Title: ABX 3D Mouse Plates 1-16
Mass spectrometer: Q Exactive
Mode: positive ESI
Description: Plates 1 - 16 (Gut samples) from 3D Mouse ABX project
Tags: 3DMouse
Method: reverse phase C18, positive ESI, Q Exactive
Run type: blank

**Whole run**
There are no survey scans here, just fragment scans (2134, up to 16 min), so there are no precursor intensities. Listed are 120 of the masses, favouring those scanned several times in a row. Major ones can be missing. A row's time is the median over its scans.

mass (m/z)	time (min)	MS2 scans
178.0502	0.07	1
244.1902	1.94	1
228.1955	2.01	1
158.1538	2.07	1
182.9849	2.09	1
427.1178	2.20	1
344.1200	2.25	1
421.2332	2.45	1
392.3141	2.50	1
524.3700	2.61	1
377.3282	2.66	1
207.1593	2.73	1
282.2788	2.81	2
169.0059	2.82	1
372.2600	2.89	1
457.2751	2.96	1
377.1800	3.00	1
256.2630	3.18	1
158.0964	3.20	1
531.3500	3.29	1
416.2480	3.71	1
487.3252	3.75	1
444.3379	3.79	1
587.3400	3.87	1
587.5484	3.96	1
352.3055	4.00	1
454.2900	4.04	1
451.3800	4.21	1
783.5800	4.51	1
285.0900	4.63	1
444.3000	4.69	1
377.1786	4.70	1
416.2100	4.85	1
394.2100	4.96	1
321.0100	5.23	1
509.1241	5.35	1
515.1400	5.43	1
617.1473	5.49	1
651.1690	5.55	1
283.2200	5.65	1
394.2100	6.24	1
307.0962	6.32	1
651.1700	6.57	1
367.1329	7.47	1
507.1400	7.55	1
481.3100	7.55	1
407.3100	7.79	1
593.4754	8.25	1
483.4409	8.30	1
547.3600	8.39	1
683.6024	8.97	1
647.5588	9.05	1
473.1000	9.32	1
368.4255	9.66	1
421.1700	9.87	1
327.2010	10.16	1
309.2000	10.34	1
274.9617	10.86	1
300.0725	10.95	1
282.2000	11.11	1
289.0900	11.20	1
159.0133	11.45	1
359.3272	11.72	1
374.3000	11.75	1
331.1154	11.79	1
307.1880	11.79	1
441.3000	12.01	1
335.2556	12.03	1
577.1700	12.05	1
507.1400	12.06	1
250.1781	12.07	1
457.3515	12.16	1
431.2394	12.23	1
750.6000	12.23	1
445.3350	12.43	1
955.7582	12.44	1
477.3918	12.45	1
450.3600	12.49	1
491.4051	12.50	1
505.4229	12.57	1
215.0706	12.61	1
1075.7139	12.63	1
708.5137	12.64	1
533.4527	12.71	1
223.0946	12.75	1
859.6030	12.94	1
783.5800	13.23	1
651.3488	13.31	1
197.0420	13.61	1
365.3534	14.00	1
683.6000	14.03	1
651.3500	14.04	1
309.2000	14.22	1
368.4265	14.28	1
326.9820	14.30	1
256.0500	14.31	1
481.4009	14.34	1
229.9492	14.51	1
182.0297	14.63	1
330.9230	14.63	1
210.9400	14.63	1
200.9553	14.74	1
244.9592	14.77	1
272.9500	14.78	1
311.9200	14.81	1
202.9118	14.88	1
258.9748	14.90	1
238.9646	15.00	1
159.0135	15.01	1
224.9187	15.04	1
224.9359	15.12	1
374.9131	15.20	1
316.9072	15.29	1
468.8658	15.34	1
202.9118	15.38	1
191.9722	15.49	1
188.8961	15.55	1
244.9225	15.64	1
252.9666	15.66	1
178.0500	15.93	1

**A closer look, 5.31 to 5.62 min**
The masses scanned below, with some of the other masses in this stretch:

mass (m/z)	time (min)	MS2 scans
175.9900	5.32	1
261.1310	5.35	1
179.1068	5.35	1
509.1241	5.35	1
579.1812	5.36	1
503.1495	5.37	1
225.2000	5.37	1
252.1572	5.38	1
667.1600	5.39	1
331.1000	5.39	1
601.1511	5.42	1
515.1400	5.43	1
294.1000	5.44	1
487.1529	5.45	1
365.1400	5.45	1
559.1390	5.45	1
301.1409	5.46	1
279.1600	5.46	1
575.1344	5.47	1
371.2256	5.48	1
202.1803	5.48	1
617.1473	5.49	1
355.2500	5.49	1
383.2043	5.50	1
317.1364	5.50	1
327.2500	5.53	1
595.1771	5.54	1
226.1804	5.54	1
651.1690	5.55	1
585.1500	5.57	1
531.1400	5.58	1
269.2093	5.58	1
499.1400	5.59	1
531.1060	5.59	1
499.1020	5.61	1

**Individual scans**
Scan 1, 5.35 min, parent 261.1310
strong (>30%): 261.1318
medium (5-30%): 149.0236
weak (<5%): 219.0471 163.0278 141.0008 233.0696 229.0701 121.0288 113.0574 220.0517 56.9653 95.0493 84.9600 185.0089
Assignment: Reads as calcium adduct ion (CaC10H25N2OS+).

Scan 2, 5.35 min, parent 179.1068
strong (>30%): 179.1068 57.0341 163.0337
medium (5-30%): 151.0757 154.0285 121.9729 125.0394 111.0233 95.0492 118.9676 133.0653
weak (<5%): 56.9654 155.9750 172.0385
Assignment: Ion C11H15O2+, likely [M+H]+ of C11H14O2; structure open.
Assigned peaks:
  57.0341 C3H5O+ loss of C8H10O
  95.0492 C6H7O+ loss of C5H8O
  133.0653 C9H9O+ loss of C2H6O
  151.0757 C9H11O2+ loss of C2H4
  179.1068 C11H15O2+ precursor

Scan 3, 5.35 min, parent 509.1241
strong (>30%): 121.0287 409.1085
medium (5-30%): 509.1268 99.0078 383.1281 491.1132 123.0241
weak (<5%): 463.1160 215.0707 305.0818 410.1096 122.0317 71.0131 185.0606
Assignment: By mass alone: 99.0078 C4H3O3+. Formula candidates: C22H25N2O10S+ 0.21. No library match.

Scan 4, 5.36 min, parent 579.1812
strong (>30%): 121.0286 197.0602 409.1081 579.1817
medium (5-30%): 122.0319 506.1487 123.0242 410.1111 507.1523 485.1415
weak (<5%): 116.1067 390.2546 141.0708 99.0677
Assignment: Tentative composition C38H27O6+.
Assigned peaks:
  197.0602 C13H9O2+
  409.1081 C26H17O5+ loss of C12H10O
  485.1415 C32H21O5+ loss of C6H6O
  579.1817 C38H27O6+ precursor

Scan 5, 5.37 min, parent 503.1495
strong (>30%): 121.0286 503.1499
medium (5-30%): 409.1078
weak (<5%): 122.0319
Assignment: Ion C32H23O6+, likely [M+H]+ of C32H22O6; structure open. Class: Benzene and substituted derivatives.
Assigned peaks:
  409.1078 C26H17O5+ loss of C6H6O
  503.1499 C32H23O6+ precursor

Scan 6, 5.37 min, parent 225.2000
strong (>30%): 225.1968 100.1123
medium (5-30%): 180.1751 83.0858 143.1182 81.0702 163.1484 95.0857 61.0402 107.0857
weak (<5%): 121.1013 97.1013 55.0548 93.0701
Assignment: No confident formula. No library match.

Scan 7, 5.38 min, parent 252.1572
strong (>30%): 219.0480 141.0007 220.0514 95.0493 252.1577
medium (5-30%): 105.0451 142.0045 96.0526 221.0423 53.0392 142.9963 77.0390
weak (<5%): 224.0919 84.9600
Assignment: By mass alone: 53.0392 C4H5+. No confident formula. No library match.

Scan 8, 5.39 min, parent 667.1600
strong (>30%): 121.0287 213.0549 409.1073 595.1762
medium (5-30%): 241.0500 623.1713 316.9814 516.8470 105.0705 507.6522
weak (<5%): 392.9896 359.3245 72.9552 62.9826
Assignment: Mass differences fit CO2 to 623.1713. By mass alone: 105.0705 C8H9+. No confident formula. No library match.

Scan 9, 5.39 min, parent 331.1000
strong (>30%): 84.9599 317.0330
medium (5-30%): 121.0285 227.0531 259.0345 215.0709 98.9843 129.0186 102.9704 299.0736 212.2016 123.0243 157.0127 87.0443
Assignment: Mass differences fit CH4O to 299.0736. By mass alone: 87.0443 C4H7O2+. No confident formula. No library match.

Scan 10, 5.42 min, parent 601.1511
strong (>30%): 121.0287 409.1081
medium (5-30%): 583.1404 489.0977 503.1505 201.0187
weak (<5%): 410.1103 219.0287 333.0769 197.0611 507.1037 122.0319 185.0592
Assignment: Mass differences fit H2O to 583.1404. Formula candidates: C24H29N2O16+ 0.36. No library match.

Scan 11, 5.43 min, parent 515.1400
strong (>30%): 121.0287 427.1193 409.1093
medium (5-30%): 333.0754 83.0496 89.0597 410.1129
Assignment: By mass alone: 89.0597 C4H9O2+, 83.0496 C5H7O+. No confident formula. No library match.

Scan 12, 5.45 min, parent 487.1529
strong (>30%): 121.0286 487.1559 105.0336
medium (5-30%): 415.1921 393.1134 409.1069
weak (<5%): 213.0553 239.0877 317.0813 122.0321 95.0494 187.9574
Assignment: Tentative composition C32H23O5+.
Assigned peaks:
  105.0336 C7H5O+
  393.1134 C26H17O4+ loss of C6H6O
  409.1069 C26H17O5+ loss of C6H6
  487.1559 C32H23O5+ precursor

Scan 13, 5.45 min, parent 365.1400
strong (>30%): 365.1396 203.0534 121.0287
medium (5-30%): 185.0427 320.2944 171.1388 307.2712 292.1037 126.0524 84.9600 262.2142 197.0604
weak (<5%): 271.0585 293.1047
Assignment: By mass alone: 171.1388 C10H19O2+. No confident formula. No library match.

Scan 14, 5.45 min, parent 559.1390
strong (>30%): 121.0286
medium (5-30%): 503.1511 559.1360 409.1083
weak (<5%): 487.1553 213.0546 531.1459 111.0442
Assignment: Formula candidates: C34H23O8+ 0.21. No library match.

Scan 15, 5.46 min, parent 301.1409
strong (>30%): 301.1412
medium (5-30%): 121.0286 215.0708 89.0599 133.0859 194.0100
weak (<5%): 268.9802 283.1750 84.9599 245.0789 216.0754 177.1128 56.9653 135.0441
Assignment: Ion C16H22NaO4+, likely [M+Na]+ of C16H22O4; structure open.
Assigned peaks:
  135.0441 C8H7O2+ loss of C8H15NaO2
  245.0789 C12H14NaO4+ loss of C4H8
  301.1412 C16H22NaO4+ precursor
Ranked candidates for C16H22O4 [M+Na]+:
  Dibutyl phthalate, CCCCOC(=O)c1ccccc1C(=O)OCCCC: 0.21
  Diisobutyl phthalate, CC(C)COC(=O)c1ccccc1C(=O)OCC(C)C: 0.04
  something else: 0.75

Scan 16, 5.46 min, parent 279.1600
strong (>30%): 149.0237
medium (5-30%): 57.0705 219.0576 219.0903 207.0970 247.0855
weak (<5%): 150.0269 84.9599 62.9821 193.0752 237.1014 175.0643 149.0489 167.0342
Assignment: Ion C16H23O4+, likely [M+H]+ of C16H22O4; structure open. This ion alone may not settle the call.
Assigned peaks:
  57.0705 C4H9+
  149.0237 C8H5O3+ loss of C8H18O

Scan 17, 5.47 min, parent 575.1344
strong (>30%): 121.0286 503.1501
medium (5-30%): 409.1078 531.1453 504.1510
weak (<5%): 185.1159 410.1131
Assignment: Formula candidates: C25H28NaO14+ 0.08. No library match.

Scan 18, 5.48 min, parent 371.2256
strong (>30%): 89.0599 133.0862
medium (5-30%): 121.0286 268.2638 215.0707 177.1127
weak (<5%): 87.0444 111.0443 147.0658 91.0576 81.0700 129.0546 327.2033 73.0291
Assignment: [M+H]+ of C16H34O9; probably Octaethylene glycol, OCCOCCOCCOCCOCCOCCOCCOCCO or a near isomer. Class: Organooxygen compounds.
Assigned peaks:
  87.0444 C4H7O2+
  89.0599 C4H9O2+
  111.0443 C6H7O2+
  133.0862 C6H13O3+
  147.0658 C6H11O4+
  177.1127 C8H17O4+ loss of C8H18O5
Ranked candidates for C16H34O9 [M+H]+:
  Octaethylene glycol, OCCOCCOCCOCCOCCOCCOCCOCCO: 0.44
  something else: 0.56

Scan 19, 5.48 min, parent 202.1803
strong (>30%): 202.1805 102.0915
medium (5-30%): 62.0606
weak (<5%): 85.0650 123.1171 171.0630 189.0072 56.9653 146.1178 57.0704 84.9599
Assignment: C11H23NO2, seen as [M+H]+. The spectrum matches 4-Hydroxy-1-(2-hydroxyethyl)-2,2,6,6-tetramethylpiperidine, CC1(C)CC(O)CC(C)(C)N1CCO (MSI level 2).
Assigned peaks:
  62.0606 C2H8NO+ loss of C9H16O
  85.0650 C5H9O+ loss of C6H15NO
  102.0915 C5H12NO+ loss of C6H12O
  123.1171 C9H15+
  146.1178 C7H16NO2+ loss of C4H8
  202.1805 C11H24NO2+ precursor

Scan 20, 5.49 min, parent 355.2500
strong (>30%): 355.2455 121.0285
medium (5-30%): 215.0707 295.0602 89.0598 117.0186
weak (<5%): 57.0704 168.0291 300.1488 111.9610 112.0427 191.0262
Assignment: By mass alone: 89.0598 C4H9O2+, 57.0704 C4H9+. No confident formula. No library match.

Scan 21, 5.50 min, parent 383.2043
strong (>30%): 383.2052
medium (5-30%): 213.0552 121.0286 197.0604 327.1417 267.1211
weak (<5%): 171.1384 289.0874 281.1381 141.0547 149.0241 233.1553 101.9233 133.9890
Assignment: Composition C18H32NaO7+; not identified further. Class: Carboxylic acids and derivatives.
Assigned peaks:
  141.0547 C7H9O3+
  149.0241 C8H5O3+
  171.1384 C10H19O2+
  233.1553 C15H21O2+
  267.1211 C12H20NaO5+ loss of C6H12O2
  327.1417 C14H24NaO7+ loss of C4H8
  383.2052 C18H32NaO7+ precursor

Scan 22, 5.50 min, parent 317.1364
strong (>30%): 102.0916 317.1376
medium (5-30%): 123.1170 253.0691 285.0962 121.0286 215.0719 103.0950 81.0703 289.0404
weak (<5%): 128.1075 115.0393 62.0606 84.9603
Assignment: Tentative composition C16H22NaO5+. This spectrum alone may not be enough to confirm it. Some main peaks are unassigned, so the spectrum may be mixed.

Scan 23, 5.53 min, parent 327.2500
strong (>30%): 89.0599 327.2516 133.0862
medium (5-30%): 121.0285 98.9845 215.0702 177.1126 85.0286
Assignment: Tentative composition C17H36NaO4+.
Assigned peaks:
  85.0286 C4H5O2+
  327.2516 C17H36NaO4+ precursor

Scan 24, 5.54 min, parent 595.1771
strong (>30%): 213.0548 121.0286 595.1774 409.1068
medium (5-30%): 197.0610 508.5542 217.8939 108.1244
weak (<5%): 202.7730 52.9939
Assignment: Tentative composition C38H27O7+.
Assigned peaks:
  197.0610 C13H9O2+
  213.0548 C13H9O3+
  409.1068 C26H17O5+ loss of C12H10O2
  595.1774 C38H27O7+ precursor

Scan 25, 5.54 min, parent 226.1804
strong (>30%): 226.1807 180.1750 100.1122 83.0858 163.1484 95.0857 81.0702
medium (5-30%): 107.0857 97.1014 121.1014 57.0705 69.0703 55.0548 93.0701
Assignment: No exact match. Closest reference: FA 13:1;O2 ([M+H-H2O]+ 227.1642), shifted by -0.9840 (+HN -O). That gives C13H24NO2+. Treat the relationship as a lead only.
Assigned peaks:
  55.0548 C4H7+ loss of C9H17NO2
  57.0705 C4H9+ loss of C9H15NO2
  69.0703 C5H9+ loss of C8H15NO2
  81.0702 C6H9+ loss of C7H15NO2
  83.0858 C6H11+ loss of C7H13NO2
  93.0701 C7H9+ loss of C6H15NO2
  95.0857 C7H11+ loss of C6H13NO2
  97.1014 C7H13+ loss of C6H11NO2
  107.0857 C8H11+ loss of C5H13NO2
  121.1014 C9H13+ loss of C4H11NO2
  163.1484 C12H19+ loss of CH5NO2
  180.1750 C12H22N+ loss of CH2O2
  226.1807 C13H24NO2+ precursor

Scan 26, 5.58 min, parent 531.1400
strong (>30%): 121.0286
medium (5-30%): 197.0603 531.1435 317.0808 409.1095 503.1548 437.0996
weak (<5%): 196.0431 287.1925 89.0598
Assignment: Formula candidates: C19H33O13P2+ 0.18; C24H29NaO10P+ 0.14. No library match.

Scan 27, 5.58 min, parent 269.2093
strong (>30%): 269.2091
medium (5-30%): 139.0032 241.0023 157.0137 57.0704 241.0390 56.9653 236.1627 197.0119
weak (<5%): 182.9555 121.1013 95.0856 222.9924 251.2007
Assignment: By mass alone: 121.1013 C9H13+, 95.0856 C7H11+, 57.0704 C4H9+. No confident formula. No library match.

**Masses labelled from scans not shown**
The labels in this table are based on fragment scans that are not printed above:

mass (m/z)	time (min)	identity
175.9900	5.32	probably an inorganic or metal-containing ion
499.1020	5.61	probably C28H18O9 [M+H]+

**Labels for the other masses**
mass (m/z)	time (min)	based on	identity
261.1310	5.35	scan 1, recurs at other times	probably a calcium adduct ion (perhaps background, or a peak's tail)
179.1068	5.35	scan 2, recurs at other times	probably C11H14O2 [M+H]+ (perhaps background, or a peak's tail)
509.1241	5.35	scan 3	unknown
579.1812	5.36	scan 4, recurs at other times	tentatively C38H27O6+ (perhaps background, or a peak's tail)
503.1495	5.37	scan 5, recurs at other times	probably C32H22O6 [M+H]+ (perhaps background, or a peak's tail)
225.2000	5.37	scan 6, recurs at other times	unknown (perhaps background, or a peak's tail)
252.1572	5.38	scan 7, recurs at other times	unknown (perhaps background, or a peak's tail)
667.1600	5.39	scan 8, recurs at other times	unknown (perhaps background, or a peak's tail)
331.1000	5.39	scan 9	unknown
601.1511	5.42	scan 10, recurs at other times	unknown (perhaps background, or a peak's tail)
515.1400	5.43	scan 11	unknown
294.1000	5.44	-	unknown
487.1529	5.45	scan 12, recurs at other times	tentatively C32H23O5+ (perhaps background, or a peak's tail)
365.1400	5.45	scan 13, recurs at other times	unknown (perhaps background, or a peak's tail)
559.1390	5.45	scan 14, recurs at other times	unknown (perhaps background, or a peak's tail)
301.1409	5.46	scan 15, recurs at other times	probably C16H22O4 [M+Na]+ (perhaps background, or a peak's tail)
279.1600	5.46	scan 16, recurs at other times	probably C16H22O4 [M+H]+ (perhaps background, or a peak's tail)
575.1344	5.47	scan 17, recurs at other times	unknown (perhaps background, or a peak's tail)
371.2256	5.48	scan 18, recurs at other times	likely Octaethylene glycol or an isomer, C16H34O9 [M+H]+, usually a lab contaminant (perhaps background, or a peak's tail)
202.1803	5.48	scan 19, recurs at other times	putatively 4-Hydroxy-1-(2-hydroxyethyl)-2,2,6,6-tetramethylpiperidine, C11H23NO2 [M+H]+, usually a lab contaminant (perhaps background, or a peak's tail)
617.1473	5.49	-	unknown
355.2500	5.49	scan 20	unknown
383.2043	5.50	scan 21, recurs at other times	C18H32NaO7+ (perhaps background, or a peak's tail)
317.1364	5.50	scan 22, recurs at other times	tentatively C16H22NaO5+ (the spectrum may be mixed) (perhaps background, or a peak's tail)
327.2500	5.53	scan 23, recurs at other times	tentatively C17H36NaO4+ (perhaps background, or a peak's tail)
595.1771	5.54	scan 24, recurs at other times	tentatively C38H27O7+ (perhaps background, or a peak's tail)
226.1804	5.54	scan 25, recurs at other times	C13H24NO2+ (perhaps background, or a peak's tail)
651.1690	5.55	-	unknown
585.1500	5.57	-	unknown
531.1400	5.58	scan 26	unknown
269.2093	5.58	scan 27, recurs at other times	unknown (perhaps background, or a peak's tail)
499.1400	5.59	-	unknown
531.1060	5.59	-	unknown